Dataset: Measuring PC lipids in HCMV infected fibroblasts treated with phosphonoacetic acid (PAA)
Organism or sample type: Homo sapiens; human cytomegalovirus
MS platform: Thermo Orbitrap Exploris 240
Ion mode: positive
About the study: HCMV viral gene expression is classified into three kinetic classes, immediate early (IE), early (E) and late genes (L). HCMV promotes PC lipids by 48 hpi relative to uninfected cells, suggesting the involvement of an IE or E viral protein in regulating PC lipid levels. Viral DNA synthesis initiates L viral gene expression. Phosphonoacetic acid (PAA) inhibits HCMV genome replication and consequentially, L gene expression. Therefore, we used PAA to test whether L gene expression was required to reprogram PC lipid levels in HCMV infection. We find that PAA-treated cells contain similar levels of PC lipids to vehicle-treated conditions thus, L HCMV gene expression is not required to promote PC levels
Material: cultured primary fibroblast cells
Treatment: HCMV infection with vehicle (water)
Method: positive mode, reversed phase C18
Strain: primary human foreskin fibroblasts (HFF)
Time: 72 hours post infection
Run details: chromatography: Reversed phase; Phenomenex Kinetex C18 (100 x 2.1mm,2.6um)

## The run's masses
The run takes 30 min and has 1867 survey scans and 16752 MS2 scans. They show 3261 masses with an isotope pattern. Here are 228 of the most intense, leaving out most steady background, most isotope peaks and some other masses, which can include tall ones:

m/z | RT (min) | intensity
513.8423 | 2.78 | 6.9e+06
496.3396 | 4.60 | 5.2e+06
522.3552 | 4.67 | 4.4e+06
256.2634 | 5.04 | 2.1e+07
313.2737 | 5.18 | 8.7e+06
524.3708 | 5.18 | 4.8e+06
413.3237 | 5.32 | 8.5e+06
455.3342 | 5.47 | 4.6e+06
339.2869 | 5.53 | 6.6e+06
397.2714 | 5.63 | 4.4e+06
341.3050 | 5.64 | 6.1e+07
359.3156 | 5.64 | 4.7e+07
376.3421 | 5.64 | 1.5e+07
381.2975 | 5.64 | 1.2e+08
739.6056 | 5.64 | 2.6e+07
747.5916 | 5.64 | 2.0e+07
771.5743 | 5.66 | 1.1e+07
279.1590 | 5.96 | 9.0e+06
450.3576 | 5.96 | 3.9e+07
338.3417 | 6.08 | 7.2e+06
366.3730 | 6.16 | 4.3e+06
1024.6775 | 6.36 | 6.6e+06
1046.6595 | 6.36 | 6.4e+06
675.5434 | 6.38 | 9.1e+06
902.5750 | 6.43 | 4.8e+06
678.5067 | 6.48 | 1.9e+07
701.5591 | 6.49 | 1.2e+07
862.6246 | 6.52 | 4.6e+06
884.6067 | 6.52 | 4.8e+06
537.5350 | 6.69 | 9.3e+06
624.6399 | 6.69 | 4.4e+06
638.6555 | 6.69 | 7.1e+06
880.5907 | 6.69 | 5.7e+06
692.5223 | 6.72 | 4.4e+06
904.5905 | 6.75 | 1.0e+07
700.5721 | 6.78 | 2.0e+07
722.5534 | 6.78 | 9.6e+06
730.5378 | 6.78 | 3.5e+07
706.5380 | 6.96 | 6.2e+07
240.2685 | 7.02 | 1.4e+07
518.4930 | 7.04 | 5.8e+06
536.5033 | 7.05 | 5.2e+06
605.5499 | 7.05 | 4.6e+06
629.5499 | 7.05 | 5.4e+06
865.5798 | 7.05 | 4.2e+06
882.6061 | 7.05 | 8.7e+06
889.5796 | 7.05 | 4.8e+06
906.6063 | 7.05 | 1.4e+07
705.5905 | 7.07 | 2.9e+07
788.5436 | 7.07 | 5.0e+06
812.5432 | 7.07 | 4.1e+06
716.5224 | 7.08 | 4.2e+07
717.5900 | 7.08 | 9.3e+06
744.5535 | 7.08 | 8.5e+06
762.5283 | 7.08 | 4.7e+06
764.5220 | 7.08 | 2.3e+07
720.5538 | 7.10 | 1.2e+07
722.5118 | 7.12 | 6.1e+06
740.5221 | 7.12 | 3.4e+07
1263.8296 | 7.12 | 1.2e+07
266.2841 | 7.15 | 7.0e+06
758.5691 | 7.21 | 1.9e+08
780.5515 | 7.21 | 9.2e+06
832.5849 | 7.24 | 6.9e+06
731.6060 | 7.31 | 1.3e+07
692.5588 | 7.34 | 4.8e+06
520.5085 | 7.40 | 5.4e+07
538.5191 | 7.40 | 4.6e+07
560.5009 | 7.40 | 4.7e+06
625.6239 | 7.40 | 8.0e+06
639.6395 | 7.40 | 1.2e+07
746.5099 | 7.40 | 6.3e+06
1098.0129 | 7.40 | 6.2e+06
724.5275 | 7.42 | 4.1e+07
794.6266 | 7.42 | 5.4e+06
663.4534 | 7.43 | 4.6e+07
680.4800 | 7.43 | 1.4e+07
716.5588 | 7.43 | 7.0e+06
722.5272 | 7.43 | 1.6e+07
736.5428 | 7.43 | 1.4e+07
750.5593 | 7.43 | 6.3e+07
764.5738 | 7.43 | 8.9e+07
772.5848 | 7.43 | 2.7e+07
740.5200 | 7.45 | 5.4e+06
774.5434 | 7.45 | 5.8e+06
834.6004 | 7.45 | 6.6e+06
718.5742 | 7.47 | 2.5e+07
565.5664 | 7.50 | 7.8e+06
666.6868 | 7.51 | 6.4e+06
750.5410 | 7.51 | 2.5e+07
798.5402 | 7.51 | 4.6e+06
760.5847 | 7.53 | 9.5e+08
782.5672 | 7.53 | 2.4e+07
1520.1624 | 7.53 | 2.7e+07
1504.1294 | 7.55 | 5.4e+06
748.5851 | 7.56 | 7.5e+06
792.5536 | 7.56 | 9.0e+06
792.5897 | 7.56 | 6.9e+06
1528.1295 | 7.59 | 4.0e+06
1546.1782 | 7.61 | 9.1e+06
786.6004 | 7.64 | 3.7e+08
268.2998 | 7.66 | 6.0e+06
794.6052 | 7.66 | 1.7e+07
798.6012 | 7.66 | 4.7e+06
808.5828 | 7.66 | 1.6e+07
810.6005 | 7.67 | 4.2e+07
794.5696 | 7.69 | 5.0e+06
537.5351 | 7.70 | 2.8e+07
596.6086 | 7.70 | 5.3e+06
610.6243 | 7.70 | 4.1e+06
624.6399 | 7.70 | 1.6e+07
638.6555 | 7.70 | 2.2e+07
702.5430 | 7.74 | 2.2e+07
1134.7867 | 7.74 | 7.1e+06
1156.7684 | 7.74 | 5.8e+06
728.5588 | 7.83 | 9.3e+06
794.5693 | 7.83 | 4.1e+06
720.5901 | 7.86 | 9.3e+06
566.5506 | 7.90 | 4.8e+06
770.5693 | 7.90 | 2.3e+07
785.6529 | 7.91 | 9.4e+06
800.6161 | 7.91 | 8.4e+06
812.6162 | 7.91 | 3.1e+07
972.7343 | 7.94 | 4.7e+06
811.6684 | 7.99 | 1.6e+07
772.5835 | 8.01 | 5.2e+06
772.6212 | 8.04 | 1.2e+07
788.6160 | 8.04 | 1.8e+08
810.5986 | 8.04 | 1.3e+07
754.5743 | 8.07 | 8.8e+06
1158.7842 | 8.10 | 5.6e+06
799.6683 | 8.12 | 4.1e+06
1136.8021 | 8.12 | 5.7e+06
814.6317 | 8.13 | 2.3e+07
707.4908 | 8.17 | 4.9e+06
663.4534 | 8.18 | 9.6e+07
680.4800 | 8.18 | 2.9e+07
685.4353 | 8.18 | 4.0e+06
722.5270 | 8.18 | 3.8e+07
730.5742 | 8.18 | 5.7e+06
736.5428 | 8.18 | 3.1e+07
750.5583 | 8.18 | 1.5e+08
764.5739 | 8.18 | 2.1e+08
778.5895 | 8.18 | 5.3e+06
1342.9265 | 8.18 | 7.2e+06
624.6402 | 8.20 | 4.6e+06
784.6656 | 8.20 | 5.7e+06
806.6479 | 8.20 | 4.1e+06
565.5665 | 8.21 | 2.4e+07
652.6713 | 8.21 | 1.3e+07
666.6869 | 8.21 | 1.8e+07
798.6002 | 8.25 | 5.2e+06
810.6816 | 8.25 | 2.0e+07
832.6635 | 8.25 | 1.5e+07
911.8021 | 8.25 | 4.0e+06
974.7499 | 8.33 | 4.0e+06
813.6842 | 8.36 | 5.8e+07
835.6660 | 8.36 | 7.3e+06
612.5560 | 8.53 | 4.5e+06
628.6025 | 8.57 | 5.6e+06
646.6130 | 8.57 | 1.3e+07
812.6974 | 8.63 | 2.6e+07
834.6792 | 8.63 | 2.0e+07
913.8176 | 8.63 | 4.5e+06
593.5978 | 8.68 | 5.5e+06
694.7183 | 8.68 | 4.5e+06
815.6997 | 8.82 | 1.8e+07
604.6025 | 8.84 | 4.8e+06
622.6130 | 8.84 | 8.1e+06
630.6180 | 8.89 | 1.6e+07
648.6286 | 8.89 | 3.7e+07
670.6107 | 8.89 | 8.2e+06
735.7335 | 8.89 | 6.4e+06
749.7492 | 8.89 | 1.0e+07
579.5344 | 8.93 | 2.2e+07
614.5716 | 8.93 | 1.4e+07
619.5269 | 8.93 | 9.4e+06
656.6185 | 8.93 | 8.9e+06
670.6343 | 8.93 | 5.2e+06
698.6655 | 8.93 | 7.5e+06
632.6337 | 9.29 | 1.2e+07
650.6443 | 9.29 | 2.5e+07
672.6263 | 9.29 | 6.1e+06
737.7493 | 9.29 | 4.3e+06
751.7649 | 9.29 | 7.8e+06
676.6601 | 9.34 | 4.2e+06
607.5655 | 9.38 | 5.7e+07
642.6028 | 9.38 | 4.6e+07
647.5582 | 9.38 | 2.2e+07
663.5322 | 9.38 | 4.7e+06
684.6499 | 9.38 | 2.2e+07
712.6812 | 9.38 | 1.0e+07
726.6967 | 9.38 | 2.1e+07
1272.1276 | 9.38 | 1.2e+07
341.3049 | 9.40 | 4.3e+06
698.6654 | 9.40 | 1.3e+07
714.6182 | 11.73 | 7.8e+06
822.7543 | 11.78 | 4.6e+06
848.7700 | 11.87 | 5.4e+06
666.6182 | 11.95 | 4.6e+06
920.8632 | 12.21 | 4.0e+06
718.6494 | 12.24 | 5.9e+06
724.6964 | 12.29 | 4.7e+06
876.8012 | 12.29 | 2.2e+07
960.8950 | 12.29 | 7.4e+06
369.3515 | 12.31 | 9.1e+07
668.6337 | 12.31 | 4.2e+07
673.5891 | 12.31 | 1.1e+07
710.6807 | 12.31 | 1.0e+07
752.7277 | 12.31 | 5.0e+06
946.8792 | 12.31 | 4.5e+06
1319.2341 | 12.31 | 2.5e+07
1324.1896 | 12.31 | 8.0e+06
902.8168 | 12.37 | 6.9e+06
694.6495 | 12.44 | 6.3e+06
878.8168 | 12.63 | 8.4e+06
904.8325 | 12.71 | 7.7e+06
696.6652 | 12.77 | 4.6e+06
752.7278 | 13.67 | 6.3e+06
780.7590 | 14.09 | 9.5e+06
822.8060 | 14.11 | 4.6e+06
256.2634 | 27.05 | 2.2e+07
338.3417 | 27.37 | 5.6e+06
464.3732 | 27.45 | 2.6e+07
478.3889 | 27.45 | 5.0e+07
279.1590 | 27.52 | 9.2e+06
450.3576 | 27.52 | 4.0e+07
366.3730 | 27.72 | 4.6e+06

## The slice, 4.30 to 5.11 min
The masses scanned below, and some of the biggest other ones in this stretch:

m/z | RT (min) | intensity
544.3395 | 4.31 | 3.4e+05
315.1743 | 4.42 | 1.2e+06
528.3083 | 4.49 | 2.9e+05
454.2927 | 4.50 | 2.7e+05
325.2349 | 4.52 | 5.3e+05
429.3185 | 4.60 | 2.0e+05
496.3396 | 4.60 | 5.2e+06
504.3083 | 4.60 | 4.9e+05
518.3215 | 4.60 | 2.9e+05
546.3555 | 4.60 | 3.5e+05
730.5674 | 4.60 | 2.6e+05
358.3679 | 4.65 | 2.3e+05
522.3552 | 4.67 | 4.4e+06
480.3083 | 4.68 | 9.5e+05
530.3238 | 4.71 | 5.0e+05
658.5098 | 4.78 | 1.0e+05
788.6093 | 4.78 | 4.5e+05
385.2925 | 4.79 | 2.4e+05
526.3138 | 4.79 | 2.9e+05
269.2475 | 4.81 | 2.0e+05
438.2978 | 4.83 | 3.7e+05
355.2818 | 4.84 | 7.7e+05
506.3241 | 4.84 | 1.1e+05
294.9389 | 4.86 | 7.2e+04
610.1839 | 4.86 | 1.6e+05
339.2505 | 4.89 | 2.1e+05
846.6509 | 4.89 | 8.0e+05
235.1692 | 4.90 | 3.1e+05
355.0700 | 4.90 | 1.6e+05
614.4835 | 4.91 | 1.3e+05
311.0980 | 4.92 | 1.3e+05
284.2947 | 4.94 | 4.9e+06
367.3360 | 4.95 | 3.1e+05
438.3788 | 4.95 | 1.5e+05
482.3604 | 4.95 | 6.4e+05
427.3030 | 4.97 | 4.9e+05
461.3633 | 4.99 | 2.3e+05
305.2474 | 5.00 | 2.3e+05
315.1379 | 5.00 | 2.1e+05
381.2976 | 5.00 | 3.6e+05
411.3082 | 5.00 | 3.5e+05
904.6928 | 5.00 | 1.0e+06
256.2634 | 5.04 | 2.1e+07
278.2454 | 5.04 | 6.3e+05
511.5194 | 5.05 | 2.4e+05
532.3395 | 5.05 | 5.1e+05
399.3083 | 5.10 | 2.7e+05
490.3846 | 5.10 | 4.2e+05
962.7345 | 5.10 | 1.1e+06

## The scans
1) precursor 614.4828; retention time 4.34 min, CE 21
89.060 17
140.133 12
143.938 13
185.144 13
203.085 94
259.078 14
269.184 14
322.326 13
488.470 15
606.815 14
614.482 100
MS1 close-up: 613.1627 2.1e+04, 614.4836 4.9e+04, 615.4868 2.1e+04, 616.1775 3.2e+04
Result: Tentative composition C31H68NO10+. This scan alone may not settle the call.

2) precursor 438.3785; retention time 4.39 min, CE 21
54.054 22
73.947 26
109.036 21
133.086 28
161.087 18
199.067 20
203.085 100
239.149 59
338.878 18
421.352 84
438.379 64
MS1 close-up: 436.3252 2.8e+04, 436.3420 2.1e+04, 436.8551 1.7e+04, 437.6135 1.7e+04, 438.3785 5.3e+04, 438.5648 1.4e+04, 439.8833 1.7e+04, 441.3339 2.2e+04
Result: Tentative composition C23H52NO6+. This scan alone may not settle the call.

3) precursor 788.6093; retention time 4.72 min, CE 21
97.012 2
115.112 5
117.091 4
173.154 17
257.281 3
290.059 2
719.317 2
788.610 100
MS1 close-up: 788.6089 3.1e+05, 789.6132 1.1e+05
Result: Likely formula C40H82O13 ([M+NH4]+, ion C40H86NO13+). Confidence 0.83. Likely class: Organooxygen compounds.
Peak formulas, by exact mass: 115.112: C7H15O+; 117.091: C6H13O2+; 173.154: C10H21O2+; 788.610: precursor
Structure candidates for C40H82O13 [M+NH4]+, most likely first: 0.49 CCCCOCC(C)OCC(C)OCC(C)OCC(C)OCC(C)OCC(C)OCC(C)OCC(C)OCC(C)OCC(C)OCC(C)OCC(C)O; 0.15 CCCCOC(C)COC(C)COC(C)COC(C)COC(C)COC(C)COC(C)COC(C)COC(C)COC(C)COC(C)COC(C)CO; 0.36 none of these

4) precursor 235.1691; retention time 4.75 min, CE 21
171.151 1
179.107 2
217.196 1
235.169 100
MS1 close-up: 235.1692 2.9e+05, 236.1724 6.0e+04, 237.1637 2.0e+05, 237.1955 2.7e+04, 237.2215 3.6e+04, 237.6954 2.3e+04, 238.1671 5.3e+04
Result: Tentative composition C15H23O2+. Confidence 0.89.
Peak formulas, by exact mass: 179.107: C11H15O2+ (loss of C4H8); 235.169: precursor

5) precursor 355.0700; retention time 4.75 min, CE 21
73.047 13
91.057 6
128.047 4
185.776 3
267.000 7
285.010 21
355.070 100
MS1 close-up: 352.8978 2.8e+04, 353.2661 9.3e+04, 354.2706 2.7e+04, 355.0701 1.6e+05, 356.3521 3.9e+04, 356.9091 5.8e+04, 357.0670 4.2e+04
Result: Reads as siloxane background ion. Confidence 0.95.

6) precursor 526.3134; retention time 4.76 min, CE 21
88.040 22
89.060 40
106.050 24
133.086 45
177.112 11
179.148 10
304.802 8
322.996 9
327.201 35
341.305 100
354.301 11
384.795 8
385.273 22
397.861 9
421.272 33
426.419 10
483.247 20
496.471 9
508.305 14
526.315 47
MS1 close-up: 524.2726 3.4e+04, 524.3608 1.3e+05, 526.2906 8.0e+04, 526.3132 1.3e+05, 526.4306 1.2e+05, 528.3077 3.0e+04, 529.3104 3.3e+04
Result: Likely the lipid LPS 18:0 (C24H48NO9P, [M+H]+). Confidence 0.86. The spectrum may be mixed.
Peak formulas, by exact mass: 88.040: C3H6NO2+; 89.060: C4H9O2+; 106.050: C3H8NO3+; 133.086: C6H13O3+; 177.112: C8H17O4+; 341.305: C21H41O3+; 354.301: C21H40NO3+; 421.272: C21H42O6P+; 526.315: precursor

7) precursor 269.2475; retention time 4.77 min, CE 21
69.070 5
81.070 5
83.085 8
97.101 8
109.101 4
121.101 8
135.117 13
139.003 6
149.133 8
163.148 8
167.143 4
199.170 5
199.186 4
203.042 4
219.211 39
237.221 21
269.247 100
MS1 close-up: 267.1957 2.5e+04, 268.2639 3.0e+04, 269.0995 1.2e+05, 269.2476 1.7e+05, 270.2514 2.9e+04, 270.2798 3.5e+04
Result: Composition C17H33O2+; not identified further. Confidence 1.00. Likely class: Fatty Acyls.
Peak formulas, by exact mass: 69.070: C5H9+; 81.070: C6H9+; 83.085: C6H11+; 97.101: C7H13+; 109.101: C8H13+; 121.101: C9H13+; 135.117: C10H15+; 167.143: C11H19O+; 199.170: C12H23O2+ (loss of C5H10); 219.211: C16H27+; 237.221: C16H29O+ (loss of CH4O); 269.247: precursor

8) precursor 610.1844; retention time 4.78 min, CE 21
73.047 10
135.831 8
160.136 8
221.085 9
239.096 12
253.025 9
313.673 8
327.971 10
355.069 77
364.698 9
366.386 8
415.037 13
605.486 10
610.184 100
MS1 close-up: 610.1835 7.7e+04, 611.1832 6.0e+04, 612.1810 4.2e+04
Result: Reads as siloxane background ion. This scan alone may not settle the call. Confidence 0.93.

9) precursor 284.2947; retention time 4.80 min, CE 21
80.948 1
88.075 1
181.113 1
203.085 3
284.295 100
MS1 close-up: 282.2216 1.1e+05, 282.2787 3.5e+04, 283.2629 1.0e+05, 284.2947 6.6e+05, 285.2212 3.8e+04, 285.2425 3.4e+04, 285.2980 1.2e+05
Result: Tentative composition C18H38NO+.

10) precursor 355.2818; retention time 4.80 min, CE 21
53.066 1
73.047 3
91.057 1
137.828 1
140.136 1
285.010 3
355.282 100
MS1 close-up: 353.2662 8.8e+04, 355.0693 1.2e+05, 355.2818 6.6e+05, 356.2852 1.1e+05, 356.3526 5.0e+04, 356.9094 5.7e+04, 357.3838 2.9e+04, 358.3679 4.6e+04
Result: Reads as siloxane background ion. Confidence 0.95.

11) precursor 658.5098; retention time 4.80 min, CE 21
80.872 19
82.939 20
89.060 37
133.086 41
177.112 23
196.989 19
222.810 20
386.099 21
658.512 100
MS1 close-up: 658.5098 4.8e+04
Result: Likely formula C33H68O11 ([M+NH4]+, ion C33H72NO11+). Confidence 0.70.
Peak formulas, by exact mass: 89.060: C4H9O2+; 133.086: C6H13O3+; 177.112: C8H17O4+; 658.512: precursor
Structure candidates for C33H68O11 [M+NH4]+, most likely first: 0.20 C13-Alcohol-10-ethoxylate, CCCCCCCCCCCCCOCCOCCOCCOCCOCCOCCOCCOCCOCCOCCO; 0.80 none of these

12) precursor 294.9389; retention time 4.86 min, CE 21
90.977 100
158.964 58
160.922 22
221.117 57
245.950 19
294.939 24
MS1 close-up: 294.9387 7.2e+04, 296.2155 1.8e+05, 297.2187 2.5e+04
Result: Reads as salt cluster ion. Confidence 0.65.

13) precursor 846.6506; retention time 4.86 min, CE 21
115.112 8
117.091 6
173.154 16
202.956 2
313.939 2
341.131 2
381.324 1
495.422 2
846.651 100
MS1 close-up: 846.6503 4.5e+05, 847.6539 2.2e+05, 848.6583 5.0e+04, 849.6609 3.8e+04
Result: Likely formula C43H88O14 ([M+NH4]+, ion C43H92NO14+). Confidence 0.80. Likely class: Organooxygen compounds.
Peak formulas, by exact mass: 115.112: C7H15O+; 117.091: C6H13O2+; 173.154: C10H21O2+; 846.651: precursor
Structure candidates for C43H88O14 [M+NH4]+, most likely first: 0.17 CCCCOCC(C)OCC(C)OCC(C)OCC(C)OCC(C)OCC(C)OCC(C)OCC(C)OCC(C)OCC(C)OCC(C)OCC(C)OCC(C)O (in silico); 0.09 CCCCOC(C)COC(C)COC(C)COC(C)COC(C)COC(C)COC(C)COC(C)COC(C)COC(C)COC(C)COC(C)COC(C)CO; 0.74 none of these

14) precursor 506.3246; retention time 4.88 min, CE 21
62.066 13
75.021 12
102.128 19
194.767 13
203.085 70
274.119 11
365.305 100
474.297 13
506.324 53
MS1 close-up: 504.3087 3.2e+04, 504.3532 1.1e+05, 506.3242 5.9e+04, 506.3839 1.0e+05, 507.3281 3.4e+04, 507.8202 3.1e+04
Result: Tentatively the lipid LPE 20:2 (C25H48NO7P, [M+H]+). Confidence 0.59. The spectrum may be mixed.
Peak formulas, by exact mass: 102.128: C6H16N+; 203.085: C16H11+; 274.119: C16H18O4+•; 365.305: C23H41O3+; 474.297: C24H45NO6P+ (loss of CH4O); 506.324: precursor

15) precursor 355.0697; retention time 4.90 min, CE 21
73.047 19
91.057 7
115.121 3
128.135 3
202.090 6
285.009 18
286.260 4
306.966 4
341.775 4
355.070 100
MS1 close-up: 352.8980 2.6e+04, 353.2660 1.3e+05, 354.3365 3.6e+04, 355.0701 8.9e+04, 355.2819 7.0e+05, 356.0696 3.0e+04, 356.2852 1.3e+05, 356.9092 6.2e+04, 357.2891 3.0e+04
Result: Reads as siloxane background ion. Confidence 0.95. The spectrum may be mixed.

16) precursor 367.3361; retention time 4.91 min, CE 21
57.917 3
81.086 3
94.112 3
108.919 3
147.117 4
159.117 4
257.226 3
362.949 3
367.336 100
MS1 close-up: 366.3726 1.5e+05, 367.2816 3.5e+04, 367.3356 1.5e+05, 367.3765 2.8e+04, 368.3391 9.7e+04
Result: Composition C27H43+; not identified further. This scan alone may not settle the call.

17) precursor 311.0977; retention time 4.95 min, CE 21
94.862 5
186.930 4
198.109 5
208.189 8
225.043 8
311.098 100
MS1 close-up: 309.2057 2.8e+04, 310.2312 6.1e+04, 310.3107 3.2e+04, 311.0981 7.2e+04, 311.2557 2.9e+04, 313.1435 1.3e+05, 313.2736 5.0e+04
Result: Reads as siloxane background ion. This scan alone may not settle the call. Confidence 0.93.

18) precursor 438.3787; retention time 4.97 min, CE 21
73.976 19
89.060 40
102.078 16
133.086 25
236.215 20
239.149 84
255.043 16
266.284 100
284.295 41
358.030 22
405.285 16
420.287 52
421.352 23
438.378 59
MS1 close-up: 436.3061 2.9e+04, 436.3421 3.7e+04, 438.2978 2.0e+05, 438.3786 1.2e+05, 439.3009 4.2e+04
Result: Tentative composition C23H52NO6+. This scan alone may not settle the call. The spectrum may be mixed.

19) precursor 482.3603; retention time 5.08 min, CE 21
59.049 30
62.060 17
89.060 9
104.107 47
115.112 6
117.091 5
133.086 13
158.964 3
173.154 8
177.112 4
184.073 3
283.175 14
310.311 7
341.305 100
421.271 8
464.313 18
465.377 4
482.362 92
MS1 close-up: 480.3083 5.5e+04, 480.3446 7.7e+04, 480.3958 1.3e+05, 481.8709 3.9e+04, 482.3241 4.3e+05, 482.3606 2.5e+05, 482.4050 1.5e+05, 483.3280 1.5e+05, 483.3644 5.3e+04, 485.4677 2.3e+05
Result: Tentatively the lipid LPC O-16:0 (C24H52NO6P, [M+H]+). This scan alone may not settle the call. Confidence 0.64. The spectrum may be mixed.
Peak formulas, by exact mass: 59.049: C3H7O+; 62.060: C2H8NO+; 104.107: C5H14NO+; 115.112: C7H15O+; 117.091: C6H13O2+; 173.154: C10H21O2+; 310.311: C20H40NO+; 341.305: C21H41O3+; 482.362: precursor

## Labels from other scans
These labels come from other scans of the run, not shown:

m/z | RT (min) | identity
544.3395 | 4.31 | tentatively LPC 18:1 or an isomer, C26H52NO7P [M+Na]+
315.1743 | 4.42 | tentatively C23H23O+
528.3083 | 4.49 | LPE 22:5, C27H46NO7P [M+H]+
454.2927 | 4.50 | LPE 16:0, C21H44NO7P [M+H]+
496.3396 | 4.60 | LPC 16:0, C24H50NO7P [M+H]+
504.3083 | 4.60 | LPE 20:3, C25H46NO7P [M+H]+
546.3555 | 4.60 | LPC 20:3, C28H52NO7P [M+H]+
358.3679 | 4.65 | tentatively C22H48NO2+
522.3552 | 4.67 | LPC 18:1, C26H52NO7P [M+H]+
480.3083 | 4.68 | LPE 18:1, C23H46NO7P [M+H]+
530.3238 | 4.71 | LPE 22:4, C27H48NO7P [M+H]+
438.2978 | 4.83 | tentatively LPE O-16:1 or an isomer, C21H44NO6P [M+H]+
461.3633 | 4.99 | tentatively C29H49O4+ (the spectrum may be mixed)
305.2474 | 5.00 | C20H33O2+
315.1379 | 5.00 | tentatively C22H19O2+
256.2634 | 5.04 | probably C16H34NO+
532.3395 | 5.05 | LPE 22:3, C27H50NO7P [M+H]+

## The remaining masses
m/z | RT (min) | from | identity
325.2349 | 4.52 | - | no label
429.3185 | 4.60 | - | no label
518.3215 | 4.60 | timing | probably [M+Na]+ of the molecule that gives 496.3396 (LPC 16:0)
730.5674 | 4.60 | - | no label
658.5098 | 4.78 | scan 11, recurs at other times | probably C33H68O11 [M+NH4]+ (perhaps background, or a peak's tail)
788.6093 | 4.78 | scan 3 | probably C40H82O13 [M+NH4]+
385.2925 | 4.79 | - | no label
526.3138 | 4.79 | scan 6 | likely LPS 18:0, C24H48NO9P [M+H]+ (the spectrum may be mixed)
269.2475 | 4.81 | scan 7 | C17H33O2+
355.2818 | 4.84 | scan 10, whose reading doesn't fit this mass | no label
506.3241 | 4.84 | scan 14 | tentatively LPE 20:2, C25H48NO7P [M+H]+ (the spectrum may be mixed)
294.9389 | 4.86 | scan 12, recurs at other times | probably a salt cluster ion (perhaps background, or a peak's tail)
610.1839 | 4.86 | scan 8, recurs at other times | probably a siloxane background ion (perhaps background, or a peak's tail)
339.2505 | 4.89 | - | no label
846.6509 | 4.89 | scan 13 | probably C43H88O14 [M+NH4]+
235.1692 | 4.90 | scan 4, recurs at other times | tentatively C15H23O2+ (perhaps background, or a peak's tail)
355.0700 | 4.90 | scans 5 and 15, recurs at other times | probably a siloxane background ion (perhaps background, or a peak's tail)
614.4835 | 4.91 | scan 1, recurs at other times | tentatively C31H68NO10+ (perhaps background, or a peak's tail)
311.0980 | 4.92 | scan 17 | probably a siloxane background ion
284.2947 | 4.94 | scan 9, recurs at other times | tentatively C18H38NO+ (perhaps background, or a peak's tail)
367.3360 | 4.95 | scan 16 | probably C27H43+
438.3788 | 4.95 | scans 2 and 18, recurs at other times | tentatively C23H52NO6+ (perhaps background, or a peak's tail)
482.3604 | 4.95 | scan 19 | tentatively LPC O-16:0, C24H52NO6P [M+H]+ (the spectrum may be mixed)
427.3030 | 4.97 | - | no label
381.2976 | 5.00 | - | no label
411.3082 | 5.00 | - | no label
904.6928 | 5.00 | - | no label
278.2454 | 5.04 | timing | probably [M+Na]+ of the molecule that gives 256.2634 (C16H33NO)
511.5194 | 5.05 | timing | probably [2M+H]+ of the molecule that gives 256.2634 (C16H33NO)
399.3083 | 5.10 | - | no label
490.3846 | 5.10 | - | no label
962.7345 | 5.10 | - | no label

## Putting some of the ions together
- At 4.60 min, 2 masses probably come from one molecule, LPC 16:0 (C24H50NO7P): 496.3396 [M+H]+ and 518.3215 [M+Na]+.
- At 5.04 min, 3 masses probably come from one molecule, C16H33NO: 256.2634 [M+H]+, 278.2454 [M+Na]+ and 511.5194 [2M+H]+.